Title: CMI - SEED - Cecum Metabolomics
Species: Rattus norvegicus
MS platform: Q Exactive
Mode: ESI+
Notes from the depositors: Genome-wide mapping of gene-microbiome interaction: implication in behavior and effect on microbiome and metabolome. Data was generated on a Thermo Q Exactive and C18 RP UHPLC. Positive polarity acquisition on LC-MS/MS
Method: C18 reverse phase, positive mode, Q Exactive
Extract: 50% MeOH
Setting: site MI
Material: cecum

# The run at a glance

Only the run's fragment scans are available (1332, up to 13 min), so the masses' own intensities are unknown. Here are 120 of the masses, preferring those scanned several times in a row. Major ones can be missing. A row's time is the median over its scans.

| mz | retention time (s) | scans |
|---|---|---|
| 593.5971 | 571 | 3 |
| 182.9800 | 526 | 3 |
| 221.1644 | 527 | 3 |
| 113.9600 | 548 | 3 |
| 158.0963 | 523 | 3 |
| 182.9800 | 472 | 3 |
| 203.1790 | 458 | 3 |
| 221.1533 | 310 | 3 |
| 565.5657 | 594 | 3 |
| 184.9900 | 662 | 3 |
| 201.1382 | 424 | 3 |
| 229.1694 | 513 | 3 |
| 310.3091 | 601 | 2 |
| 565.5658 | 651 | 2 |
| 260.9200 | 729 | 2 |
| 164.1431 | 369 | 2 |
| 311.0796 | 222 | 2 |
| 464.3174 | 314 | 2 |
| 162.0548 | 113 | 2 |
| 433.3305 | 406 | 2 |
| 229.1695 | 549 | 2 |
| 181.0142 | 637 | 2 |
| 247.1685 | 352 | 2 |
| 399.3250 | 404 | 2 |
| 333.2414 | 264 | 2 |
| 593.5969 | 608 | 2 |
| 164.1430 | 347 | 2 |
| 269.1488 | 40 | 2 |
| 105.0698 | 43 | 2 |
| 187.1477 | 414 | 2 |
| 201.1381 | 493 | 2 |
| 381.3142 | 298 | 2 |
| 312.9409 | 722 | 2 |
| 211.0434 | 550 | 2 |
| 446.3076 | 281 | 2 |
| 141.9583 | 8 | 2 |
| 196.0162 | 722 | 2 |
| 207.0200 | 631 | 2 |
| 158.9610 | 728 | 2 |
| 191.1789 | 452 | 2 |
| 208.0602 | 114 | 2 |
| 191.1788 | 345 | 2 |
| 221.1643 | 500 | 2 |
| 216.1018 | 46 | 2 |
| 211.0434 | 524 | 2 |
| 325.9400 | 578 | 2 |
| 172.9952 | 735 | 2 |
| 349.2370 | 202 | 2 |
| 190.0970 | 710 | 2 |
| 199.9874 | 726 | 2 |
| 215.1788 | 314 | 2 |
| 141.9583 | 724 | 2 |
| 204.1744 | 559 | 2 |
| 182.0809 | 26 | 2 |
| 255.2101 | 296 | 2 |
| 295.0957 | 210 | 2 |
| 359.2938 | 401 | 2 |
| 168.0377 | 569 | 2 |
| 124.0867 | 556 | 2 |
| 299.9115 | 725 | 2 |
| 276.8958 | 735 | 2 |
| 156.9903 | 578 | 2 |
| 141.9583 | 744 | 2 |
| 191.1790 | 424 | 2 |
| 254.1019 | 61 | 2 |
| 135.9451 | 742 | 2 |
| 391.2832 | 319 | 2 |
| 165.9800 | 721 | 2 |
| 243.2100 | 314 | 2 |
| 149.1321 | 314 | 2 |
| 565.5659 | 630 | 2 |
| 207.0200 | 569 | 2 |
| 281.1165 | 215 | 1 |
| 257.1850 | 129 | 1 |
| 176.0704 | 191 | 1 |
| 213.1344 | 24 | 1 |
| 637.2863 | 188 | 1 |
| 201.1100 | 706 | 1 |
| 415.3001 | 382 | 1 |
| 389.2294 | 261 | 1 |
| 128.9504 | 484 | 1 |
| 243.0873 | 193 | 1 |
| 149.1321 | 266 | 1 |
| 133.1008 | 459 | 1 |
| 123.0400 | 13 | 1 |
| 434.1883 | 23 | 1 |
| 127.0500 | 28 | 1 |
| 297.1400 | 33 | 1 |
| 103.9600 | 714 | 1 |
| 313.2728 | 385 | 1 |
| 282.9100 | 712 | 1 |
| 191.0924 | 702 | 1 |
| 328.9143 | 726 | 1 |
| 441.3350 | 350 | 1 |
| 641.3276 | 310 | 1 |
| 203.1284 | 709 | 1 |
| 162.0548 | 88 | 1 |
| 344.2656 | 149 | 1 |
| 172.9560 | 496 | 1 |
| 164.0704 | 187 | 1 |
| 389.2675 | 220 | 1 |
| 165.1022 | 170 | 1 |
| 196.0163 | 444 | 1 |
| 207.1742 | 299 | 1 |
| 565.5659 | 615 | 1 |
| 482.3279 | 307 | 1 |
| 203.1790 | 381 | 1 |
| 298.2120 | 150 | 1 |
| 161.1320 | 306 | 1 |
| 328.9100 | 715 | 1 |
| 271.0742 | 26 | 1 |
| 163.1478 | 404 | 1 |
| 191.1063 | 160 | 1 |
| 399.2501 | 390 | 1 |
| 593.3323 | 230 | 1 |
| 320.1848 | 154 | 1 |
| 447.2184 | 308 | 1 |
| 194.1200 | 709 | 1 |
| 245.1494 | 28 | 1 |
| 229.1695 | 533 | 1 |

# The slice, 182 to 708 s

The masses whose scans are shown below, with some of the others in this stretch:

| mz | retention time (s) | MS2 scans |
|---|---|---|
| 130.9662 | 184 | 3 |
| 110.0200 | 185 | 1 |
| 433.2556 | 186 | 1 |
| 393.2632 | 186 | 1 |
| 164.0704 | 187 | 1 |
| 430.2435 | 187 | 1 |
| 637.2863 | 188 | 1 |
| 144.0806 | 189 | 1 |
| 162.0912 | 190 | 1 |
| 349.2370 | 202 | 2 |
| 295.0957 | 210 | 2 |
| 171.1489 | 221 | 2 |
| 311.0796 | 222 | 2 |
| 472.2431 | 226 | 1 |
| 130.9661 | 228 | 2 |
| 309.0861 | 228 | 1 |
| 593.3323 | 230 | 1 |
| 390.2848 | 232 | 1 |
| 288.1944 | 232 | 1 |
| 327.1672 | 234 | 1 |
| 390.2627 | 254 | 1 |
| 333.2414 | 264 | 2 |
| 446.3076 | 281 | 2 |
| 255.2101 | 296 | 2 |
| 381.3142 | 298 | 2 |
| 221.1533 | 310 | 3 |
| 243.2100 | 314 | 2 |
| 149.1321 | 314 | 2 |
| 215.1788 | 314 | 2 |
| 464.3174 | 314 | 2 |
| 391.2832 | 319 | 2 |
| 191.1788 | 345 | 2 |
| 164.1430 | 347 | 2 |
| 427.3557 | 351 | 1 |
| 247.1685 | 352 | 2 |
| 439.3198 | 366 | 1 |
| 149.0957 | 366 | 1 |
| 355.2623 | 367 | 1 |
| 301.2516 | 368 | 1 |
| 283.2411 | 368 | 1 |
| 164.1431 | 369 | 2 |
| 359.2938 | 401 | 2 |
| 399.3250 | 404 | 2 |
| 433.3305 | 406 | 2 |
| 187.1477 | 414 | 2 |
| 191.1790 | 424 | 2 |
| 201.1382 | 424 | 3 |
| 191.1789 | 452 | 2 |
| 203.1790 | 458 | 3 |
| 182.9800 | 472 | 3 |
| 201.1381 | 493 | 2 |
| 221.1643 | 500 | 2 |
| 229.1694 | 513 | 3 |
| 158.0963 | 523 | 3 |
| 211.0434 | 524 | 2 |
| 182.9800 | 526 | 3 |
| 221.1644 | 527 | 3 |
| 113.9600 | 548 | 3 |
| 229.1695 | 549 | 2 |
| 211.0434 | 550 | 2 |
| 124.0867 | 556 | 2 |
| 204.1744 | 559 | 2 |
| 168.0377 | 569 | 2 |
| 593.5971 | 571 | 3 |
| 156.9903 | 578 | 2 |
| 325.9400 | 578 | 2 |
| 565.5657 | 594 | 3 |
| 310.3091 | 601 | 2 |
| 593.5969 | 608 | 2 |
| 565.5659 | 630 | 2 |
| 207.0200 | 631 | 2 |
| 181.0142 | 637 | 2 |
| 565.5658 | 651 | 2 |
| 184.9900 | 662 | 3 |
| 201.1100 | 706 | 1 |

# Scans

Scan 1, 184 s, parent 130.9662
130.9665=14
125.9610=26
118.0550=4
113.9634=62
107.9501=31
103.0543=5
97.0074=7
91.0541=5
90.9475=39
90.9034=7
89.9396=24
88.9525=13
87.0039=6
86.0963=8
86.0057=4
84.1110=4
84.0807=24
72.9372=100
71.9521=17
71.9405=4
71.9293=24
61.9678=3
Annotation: Likely inorganic or metal-containing ion.

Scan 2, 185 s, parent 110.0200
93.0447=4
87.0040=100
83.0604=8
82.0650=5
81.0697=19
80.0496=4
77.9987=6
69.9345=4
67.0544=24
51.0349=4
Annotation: Likely inorganic or metal-containing ion. A better scan would help confirm this.

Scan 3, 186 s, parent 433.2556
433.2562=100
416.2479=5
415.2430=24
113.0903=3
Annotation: Ion formula probably C23H38NaO6+.
Peak formulas, by exact mass:
415.2430: C23H36NaO5+ loss of H2O
433.2562: precursor

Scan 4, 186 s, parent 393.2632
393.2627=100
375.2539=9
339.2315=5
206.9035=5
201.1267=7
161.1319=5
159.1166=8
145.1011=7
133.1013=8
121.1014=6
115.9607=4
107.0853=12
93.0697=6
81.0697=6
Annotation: Ion formula probably C23H37O5+.
Peak formulas, by exact mass:
81.0697: C6H9+
93.0697: C7H9+
107.0853: C8H11+
121.1014: C9H13+
133.1013: C10H13+
145.1011: C11H13+
159.1166: C12H15+
161.1319: C12H17+
201.1267: C14H17O+ loss of C9H20O4
339.2315: C23H31O2+ loss of 3 H2O
375.2539: C23H35O4+ loss of H2O
393.2627: precursor
Possible structures for C23H36O5 [M+H]+ (probability):
13% CC12CCC(O)CC1CCC1C2CCC2(C)C1CCC21OCOC12COCO2
9% CC(=O)OCC1(O)OCC23CCC4C(CCC5CC(O)CCC54C)C2CCC13
8% CC12CCC(O)CC1(O)CCC1C2CCC2(C)C(C3COC(=O)C3)CCC12O
70% not listed

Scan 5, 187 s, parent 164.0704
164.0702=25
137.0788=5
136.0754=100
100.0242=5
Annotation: Ion formula C9H10NO2+; adduct and structure open. A better scan would help confirm this.
Peak formulas, by exact mass:
136.0754: C8H10NO+ loss of CO
164.0702: precursor

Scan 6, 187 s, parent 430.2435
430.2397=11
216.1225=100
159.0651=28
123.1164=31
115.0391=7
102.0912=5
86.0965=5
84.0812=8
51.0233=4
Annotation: Likely COC(=O)CCC(=O)OCCN1C(C)(C)CC(OC(=O)CCC(=O)OC)CC1(C)C (C21H35NO8, [M+H]+). Likely class: Carboxylic acids and derivatives.
Peak formulas, by exact mass:
51.0233: C4H3+
84.0812: C5H10N+ tetrahydropyridinium (piperidine type)
86.0965: C5H12N+
102.0912: C5H12NO+
115.0391: C5H7O3+ (piece *C(=O)CCC(=O)OC)
123.1164: C9H15+
159.0651: C7H11O4+ (piece *CCOC(=O)CCC(=O)OC)
216.1225: C10H18NO4+
430.2397: precursor
Possible structures for C21H35NO8 [M+H]+ (probability):
77% COC(=O)CCC(=O)OCCN1C(C)(C)CC(OC(=O)CCC(=O)OC)CC1(C)C
23% not listed

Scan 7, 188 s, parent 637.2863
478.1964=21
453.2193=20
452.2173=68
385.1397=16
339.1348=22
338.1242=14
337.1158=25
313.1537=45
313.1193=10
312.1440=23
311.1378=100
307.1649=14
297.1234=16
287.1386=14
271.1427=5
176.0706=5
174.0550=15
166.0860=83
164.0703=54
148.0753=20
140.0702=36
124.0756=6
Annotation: Ion formula probably C33H41N4O9+. A better scan would help confirm this.
Peak formulas, by exact mass:
124.0756: C7H10NO+
140.0702: C7H10NO2+
148.0753: C9H10NO+
164.0703: C9H10NO2+
166.0860: C9H12NO2+
174.0550: C10H8NO2+
176.0706: C10H10NO2+
271.1427: C16H19N2O2+
287.1386: C16H19N2O3+
297.1234: C17H17N2O3+
307.1649: C16H23N2O4+
311.1378: C18H19N2O3+
313.1193: C17H17N2O4+
313.1537: C18H21N2O3+
337.1158: C16H19NO7+•
338.1242: C16H20NO7+
339.1348: C19H19N2O4+
385.1397: C20H21N2O6+
452.2173: C25H30N3O5+ loss of C8H11NO4
478.1964: C26H28N3O6+ loss of C7H13NO3

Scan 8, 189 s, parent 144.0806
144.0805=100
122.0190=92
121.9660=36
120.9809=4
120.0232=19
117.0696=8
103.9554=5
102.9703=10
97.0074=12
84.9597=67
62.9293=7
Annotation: Ion formula C10H10N+; adduct and structure open. This ion alone may not settle the call. Some main peaks are unassigned, so the spectrum may be mixed.

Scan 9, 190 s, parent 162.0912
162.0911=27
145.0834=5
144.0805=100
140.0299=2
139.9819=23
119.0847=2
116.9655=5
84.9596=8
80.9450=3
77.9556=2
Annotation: Likely Indole-3-ethanol, OCCc1c[nH]c2ccccc12 (C10H11NO, [M+H]+). Likely class: Indoles and derivatives.
Peak formulas, by exact mass:
144.0805: C10H10N+ loss of H2O
162.0911: precursor
Possible structures for C10H11NO [M+H]+ (probability):
73% Indole-3-ethanol, OCCc1c[nH]c2ccccc12
27% not listed

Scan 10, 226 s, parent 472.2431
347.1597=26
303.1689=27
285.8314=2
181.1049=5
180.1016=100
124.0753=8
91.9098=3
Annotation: Ion formula probably C25H34N3O6+. This ion alone may not settle the call.
Peak formulas, by exact mass:
124.0753: C7H10NO+
180.1016: C10H14NO2+
303.1689: C17H23N2O3+ loss of C8H11NO3
347.1597: C18H23N2O5+ loss of C7H11NO

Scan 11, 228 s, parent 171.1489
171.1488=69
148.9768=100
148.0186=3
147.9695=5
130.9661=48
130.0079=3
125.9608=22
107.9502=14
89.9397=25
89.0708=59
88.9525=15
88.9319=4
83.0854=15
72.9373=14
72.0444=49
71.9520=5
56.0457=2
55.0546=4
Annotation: Ion formula probably C9H19N2O+. Some main peaks are unassigned, so the spectrum may be mixed.

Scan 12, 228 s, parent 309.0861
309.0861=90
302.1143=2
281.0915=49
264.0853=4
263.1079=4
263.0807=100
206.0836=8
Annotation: Likely Flazin, O=C(O)c1cc2c([nH]c3ccccc32)c(-c2ccc(CO)o2)n1 (C17H12N2O4, [M+H]+).
Peak formulas, by exact mass:
263.0807: C16H11N2O2+ loss of CH2O2
281.0915: C16H13N2O3+ loss of CO
309.0861: precursor
Possible structures for C17H12N2O4 [M+H]+ (probability):
75% Flazin, O=C(O)c1cc2c([nH]c3ccccc32)c(-c2ccc(CO)o2)n1
25% not listed

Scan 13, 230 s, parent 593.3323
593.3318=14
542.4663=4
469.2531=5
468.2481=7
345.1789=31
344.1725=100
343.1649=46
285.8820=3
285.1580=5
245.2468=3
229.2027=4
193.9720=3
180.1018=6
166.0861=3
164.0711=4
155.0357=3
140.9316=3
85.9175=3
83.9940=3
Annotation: Likely formula C33H44N4O6 ([M+H]+, ion C33H45N4O6+). Likely class: Tetrapyrroles and derivatives.
Peak formulas, by exact mass:
180.1018: C10H14NO2+
229.2027: C11H25N4O+
285.1580: C17H21N2O2+
343.1649: C19H23N2O4+
344.1725: C19H24N2O4+•
345.1789: C19H25N2O4+
468.2481: C26H34N3O5+ loss of C7H11NO
593.3318: precursor
Possible structures for C33H44N4O6 [M+H]+ (probability):
16% CCC1=C(C)C(Cc2[nH]c(C=C3N=C(CC4NC(=O)C(C)C4CC)C(C)=C3CCC(=O)O)c(CCC(=O)O)c2C)NC1=O (in silico)
84% not listed

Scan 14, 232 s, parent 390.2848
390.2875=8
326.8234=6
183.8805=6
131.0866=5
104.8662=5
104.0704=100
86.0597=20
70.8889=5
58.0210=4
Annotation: Ion formula probably C20H40NO6+. A better scan would help confirm this.
Peak formulas, by exact mass:
86.0597: C4H8NO+
104.0704: C4H10NO2+
390.2875: precursor

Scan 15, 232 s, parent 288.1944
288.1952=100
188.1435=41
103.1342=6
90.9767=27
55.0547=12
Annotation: Ion formula probably C18H26NO2+. A better scan would help confirm this.
Peak formulas, by exact mass:
55.0547: C4H7+
188.1435: C13H18N+ loss of C5H8O2
288.1952: precursor

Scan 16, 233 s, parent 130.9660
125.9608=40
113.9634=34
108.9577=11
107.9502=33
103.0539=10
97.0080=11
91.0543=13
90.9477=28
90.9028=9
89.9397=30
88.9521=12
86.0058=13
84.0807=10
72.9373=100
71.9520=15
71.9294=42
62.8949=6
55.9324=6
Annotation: Likely inorganic or metal-containing ion.

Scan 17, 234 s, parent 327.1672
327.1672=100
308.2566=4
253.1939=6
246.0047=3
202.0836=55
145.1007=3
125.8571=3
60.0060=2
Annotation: Likely formula C17H24N2O3 ([M+Na]+, ion C17H24N2NaO3+). A better scan would help confirm this.
Peak formulas, by exact mass:
145.1007: C11H13+ loss of C6H11N2NaO3
202.0836: C10H13NNaO2+ loss of C7H11NO
327.1672: precursor

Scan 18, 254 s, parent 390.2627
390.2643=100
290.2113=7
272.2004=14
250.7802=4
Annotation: Ion formula C23H36NO4+; adduct and structure open.
Peak formulas, by exact mass:
272.2004: C18H26NO+ loss of C5H10O3
290.2113: C18H28NO2+ loss of C5H8O2
390.2643: precursor

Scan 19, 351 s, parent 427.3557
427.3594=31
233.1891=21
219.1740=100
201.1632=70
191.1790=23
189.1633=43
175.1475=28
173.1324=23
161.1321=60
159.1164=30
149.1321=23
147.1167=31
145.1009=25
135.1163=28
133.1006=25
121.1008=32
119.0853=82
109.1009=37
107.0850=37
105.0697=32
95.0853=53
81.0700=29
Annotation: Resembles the [M+H]+ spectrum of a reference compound (CC(=CCCC(C)C1CCC2(C)C3=CCC4C(C)(C)C(=O)CCC4(C)C3CCC12C)C(=O)O, m/z 455.3520); the precursor differs by -CO. 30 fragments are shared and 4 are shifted. Formula C29H46O2, [M+H]+. The link is tentative.
Peak formulas, by exact mass:
81.0700: C6H9+
95.0853: C7H11+
105.0697: C8H9+
107.0850: C8H11+
109.1009: C8H13+
119.0853: C9H11+
121.1008: C9H13+
133.1006: C10H13+
135.1163: C10H15+
145.1009: C11H13+
147.1167: C11H15+
149.1321: C11H17+
159.1164: C12H15+
161.1321: C12H17+
173.1324: C13H17+
175.1475: C13H19+
189.1633: C14H21+
201.1632: C15H21+
219.1740: C15H23O+
427.3594: precursor

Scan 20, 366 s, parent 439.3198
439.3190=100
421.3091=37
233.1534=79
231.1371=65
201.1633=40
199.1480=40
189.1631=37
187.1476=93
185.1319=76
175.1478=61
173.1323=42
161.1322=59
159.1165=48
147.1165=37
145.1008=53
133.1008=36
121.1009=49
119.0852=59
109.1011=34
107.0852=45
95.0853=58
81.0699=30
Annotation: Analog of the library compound (CC(=CCCC(C)C1CCC2(C)C3=CCC4C(C)(C)C(=O)CCC4(C)C3CCC12C)C(=O)O); mass difference -16.0313, -CH4. (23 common, 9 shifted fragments) Ion C29H43O3+, neutral C29H42O3. The formula is firmer than the structure.
Peak formulas, by exact mass:
81.0699: C6H9+
95.0853: C7H11+
107.0852: C8H11+
109.1011: C8H13+
119.0852: C9H11+
121.1009: C9H13+
133.1008: C10H13+
145.1008: C11H13+
147.1165: C11H15+
159.1165: C12H15+
161.1322: C12H17+
173.1323: C13H17+
175.1478: C13H19+
185.1319: C14H17+
187.1476: C14H19+
189.1631: C14H21+
199.1480: C15H19+
201.1633: C15H21+
231.1371: C15H19O2+
233.1534: C15H21O2+
421.3091: C29H41O2+ loss of H2O
439.3190: precursor

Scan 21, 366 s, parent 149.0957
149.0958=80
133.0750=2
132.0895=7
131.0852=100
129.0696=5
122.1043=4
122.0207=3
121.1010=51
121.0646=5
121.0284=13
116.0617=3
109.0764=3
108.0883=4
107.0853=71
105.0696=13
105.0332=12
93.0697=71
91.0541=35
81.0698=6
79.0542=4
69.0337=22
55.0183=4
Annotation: Ion formula C10H13O+; adduct and structure open.
Peak formulas, by exact mass:
69.0337: C4H5O+ loss of C6H8
81.0698: C6H9+ loss of C4H4O
91.0541: C7H7+ loss of C3H6O
93.0697: C7H9+ loss of C3H4O
105.0332: C7H5O+ loss of C3H8
105.0696: C8H9+ loss of C2H4O
107.0853: C8H11+ loss of C2H2O
121.0646: C8H9O+ loss of C2H4
121.1010: C9H13+ loss of CO
131.0852: C10H11+ loss of H2O
149.0958: precursor

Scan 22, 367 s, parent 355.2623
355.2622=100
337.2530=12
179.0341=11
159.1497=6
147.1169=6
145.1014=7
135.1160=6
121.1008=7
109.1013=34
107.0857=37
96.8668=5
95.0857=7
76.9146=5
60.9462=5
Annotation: Ion formula C24H35O2+; adduct and structure open.
Peak formulas, by exact mass:
95.0857: C7H11+
107.0857: C8H11+
109.1013: C8H13+
121.1008: C9H13+
135.1160: C10H15+
145.1014: C11H13+
147.1169: C11H15+
337.2530: C24H33O+ loss of H2O
355.2622: precursor

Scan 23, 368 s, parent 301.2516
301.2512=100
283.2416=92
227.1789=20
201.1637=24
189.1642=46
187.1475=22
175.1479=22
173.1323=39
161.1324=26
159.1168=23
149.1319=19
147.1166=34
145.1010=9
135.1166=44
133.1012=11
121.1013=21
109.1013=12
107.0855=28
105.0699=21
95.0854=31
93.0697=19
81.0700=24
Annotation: Ion formula C21H33O+; adduct and structure open. Likely class: Steroids and steroid derivatives.
Peak formulas, by exact mass:
81.0700: C6H9+
93.0697: C7H9+
95.0854: C7H11+
105.0699: C8H9+ loss of C13H24O
107.0855: C8H11+ loss of C13H22O
109.1013: C8H13+ loss of C13H20O
121.1013: C9H13+ loss of C12H20O
133.1012: C10H13+ loss of C11H20O
135.1166: C10H15+ loss of C11H18O
145.1010: C11H13+ loss of C10H20O
147.1166: C11H15+ loss of C10H18O
149.1319: C11H17+ loss of C10H16O
159.1168: C12H15+ loss of C9H18O
161.1324: C12H17+ loss of C9H16O
173.1323: C13H17+ loss of C8H16O
175.1479: C13H19+ loss of C8H14O
187.1475: C14H19+ loss of C7H14O
189.1642: C14H21+ loss of C7H12O
201.1637: C15H21+ loss of C6H12O
227.1789: C17H23+ loss of C4H10O
283.2416: C21H31+ loss of H2O
301.2512: precursor

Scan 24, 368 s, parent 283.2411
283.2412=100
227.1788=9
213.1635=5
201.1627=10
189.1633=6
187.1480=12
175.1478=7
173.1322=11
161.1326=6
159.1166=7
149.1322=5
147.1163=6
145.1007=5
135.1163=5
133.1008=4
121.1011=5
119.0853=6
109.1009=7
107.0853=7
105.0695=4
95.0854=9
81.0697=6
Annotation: Ion formula C21H31+; adduct and structure open.
Peak formulas, by exact mass:
81.0697: C6H9+
95.0854: C7H11+ loss of C14H20
105.0695: C8H9+ loss of C13H22
107.0853: C8H11+ loss of C13H20
109.1009: C8H13+ loss of C13H18
119.0853: C9H11+ loss of C12H20
121.1011: C9H13+ loss of C12H18
133.1008: C10H13+ loss of C11H18
135.1163: C10H15+ loss of C11H16
145.1007: C11H13+ loss of C10H18
147.1163: C11H15+ loss of C10H16
149.1322: C11H17+ loss of C10H14
159.1166: C12H15+ loss of C9H16
161.1326: C12H17+ loss of C9H14
173.1322: C13H17+ loss of C8H14
175.1478: C13H19+ loss of C8H12
187.1480: C14H19+ loss of C7H12
189.1633: C14H21+ loss of C7H10
201.1627: C15H21+ loss of C6H10
213.1635: C16H21+ loss of C5H10
227.1788: C17H23+ loss of C4H8
283.2412: precursor
Possible structures for C21H34O2 [M+H-2H2O]+ (probability):
16% C=CC1CCC2C3C(O)CC4CC(O)CCC4(C)C3CCC12C
9% C=CC1CCC2C3CCC4CC(O)CCC4(C)C3CC(O)C12C
75% not listed

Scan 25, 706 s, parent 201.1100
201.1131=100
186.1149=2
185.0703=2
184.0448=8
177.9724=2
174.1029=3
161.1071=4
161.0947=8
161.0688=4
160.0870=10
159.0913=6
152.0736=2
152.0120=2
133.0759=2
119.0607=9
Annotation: Ion formula C11H13N4+; adduct and structure open.
Peak formulas, by exact mass:
119.0607: C7H7N2+ loss of C4H6N2
133.0759: C8H9N2+ loss of C3H4N2
159.0913: C10H11N2+ loss of CH2N2
160.0870: C9H10N3+ loss of C2H3N
161.0947: C9H11N3+•
161.1071: C10H13N2+ loss of CN2
174.1029: C10H12N3+ loss of HCN
201.1131: precursor

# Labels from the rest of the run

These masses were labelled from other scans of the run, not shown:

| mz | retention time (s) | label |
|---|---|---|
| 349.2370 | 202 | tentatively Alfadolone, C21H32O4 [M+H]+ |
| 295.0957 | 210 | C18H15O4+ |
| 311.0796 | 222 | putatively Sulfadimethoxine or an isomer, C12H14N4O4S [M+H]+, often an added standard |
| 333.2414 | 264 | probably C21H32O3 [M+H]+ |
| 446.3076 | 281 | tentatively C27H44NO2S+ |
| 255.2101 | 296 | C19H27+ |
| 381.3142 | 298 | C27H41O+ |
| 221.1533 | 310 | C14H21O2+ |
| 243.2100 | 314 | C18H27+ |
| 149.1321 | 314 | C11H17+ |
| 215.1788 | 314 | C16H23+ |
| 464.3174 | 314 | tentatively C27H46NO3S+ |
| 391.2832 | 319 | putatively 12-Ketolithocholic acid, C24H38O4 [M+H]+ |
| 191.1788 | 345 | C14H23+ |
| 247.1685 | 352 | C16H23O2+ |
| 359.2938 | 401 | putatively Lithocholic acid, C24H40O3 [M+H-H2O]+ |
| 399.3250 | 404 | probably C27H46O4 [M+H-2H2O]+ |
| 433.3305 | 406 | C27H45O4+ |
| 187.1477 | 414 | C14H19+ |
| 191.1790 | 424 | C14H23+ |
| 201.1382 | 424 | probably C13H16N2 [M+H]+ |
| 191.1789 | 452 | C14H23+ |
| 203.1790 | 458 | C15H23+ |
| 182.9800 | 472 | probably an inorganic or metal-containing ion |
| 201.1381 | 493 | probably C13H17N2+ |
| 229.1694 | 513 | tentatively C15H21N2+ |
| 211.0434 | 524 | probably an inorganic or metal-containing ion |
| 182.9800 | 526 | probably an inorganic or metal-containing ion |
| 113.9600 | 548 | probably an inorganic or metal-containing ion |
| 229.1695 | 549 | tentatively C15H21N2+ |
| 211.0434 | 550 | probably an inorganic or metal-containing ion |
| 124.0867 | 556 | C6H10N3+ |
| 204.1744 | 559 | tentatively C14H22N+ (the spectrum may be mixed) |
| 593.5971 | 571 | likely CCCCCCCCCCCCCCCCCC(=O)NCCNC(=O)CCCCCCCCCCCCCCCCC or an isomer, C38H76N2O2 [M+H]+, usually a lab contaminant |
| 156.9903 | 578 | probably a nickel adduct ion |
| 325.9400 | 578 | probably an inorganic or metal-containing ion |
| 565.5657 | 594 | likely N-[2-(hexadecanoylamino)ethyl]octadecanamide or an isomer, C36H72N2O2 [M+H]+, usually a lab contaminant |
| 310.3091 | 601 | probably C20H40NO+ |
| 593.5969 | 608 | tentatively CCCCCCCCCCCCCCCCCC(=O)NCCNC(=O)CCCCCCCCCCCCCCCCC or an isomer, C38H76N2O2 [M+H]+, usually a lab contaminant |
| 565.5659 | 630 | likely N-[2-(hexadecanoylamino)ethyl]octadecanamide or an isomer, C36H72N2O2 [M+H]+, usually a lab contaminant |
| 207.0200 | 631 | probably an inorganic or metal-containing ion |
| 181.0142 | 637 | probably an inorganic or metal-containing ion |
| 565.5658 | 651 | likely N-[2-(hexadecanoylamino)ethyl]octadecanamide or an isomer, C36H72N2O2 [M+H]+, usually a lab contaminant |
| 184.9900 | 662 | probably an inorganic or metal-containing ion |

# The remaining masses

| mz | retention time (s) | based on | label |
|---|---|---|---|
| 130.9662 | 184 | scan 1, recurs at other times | probably an inorganic or metal-containing ion (perhaps background, or a peak's tail) |
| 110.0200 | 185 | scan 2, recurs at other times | probably an inorganic or metal-containing ion (perhaps background, or a peak's tail) |
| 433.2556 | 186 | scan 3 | tentatively C23H38NaO6+ |
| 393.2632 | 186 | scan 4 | tentatively C23H37O5+ |
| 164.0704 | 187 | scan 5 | probably C9H10NO2+ |
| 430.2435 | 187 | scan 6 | likely COC(=O)CCC(=O)OCCN1C(C)(C)CC(OC(=O)CCC(=O)OC)CC1(C)C, C21H35NO8 [M+H]+, usually a lab contaminant |
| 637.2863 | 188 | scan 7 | tentatively C33H41N4O9+ |
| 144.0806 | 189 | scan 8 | probably C10H10N+ (the spectrum may be mixed) |
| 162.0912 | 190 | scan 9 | likely Indole-3-ethanol, C10H11NO [M+H]+ |
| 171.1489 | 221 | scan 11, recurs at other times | tentatively C9H19N2O+ (the spectrum may be mixed) (perhaps background, or a peak's tail) |
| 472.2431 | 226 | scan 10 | tentatively C25H34N3O6+ |
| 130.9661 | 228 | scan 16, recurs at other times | probably an inorganic or metal-containing ion (perhaps background, or a peak's tail) |
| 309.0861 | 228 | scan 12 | likely Flazin, C17H12N2O4 [M+H]+ |
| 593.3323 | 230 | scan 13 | probably C33H44N4O6 [M+H]+ |
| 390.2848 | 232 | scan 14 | tentatively C20H40NO6+ |
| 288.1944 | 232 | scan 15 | tentatively C18H26NO2+ |
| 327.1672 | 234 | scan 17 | probably C17H24N2O3 [M+Na]+ |
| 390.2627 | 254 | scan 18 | C23H36NO4+ |
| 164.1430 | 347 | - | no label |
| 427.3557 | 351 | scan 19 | probably C29H46O2 [M+H]+ |
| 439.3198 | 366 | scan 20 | C29H43O3+ |
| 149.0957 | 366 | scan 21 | C10H13O+ |
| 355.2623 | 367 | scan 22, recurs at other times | C24H35O2+ (perhaps background, or a peak's tail) |
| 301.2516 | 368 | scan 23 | C21H33O+ |
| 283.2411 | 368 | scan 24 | C21H31+ |
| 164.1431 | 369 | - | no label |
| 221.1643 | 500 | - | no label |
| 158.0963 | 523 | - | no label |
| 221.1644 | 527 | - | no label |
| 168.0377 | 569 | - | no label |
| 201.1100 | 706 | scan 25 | C11H13N4+ |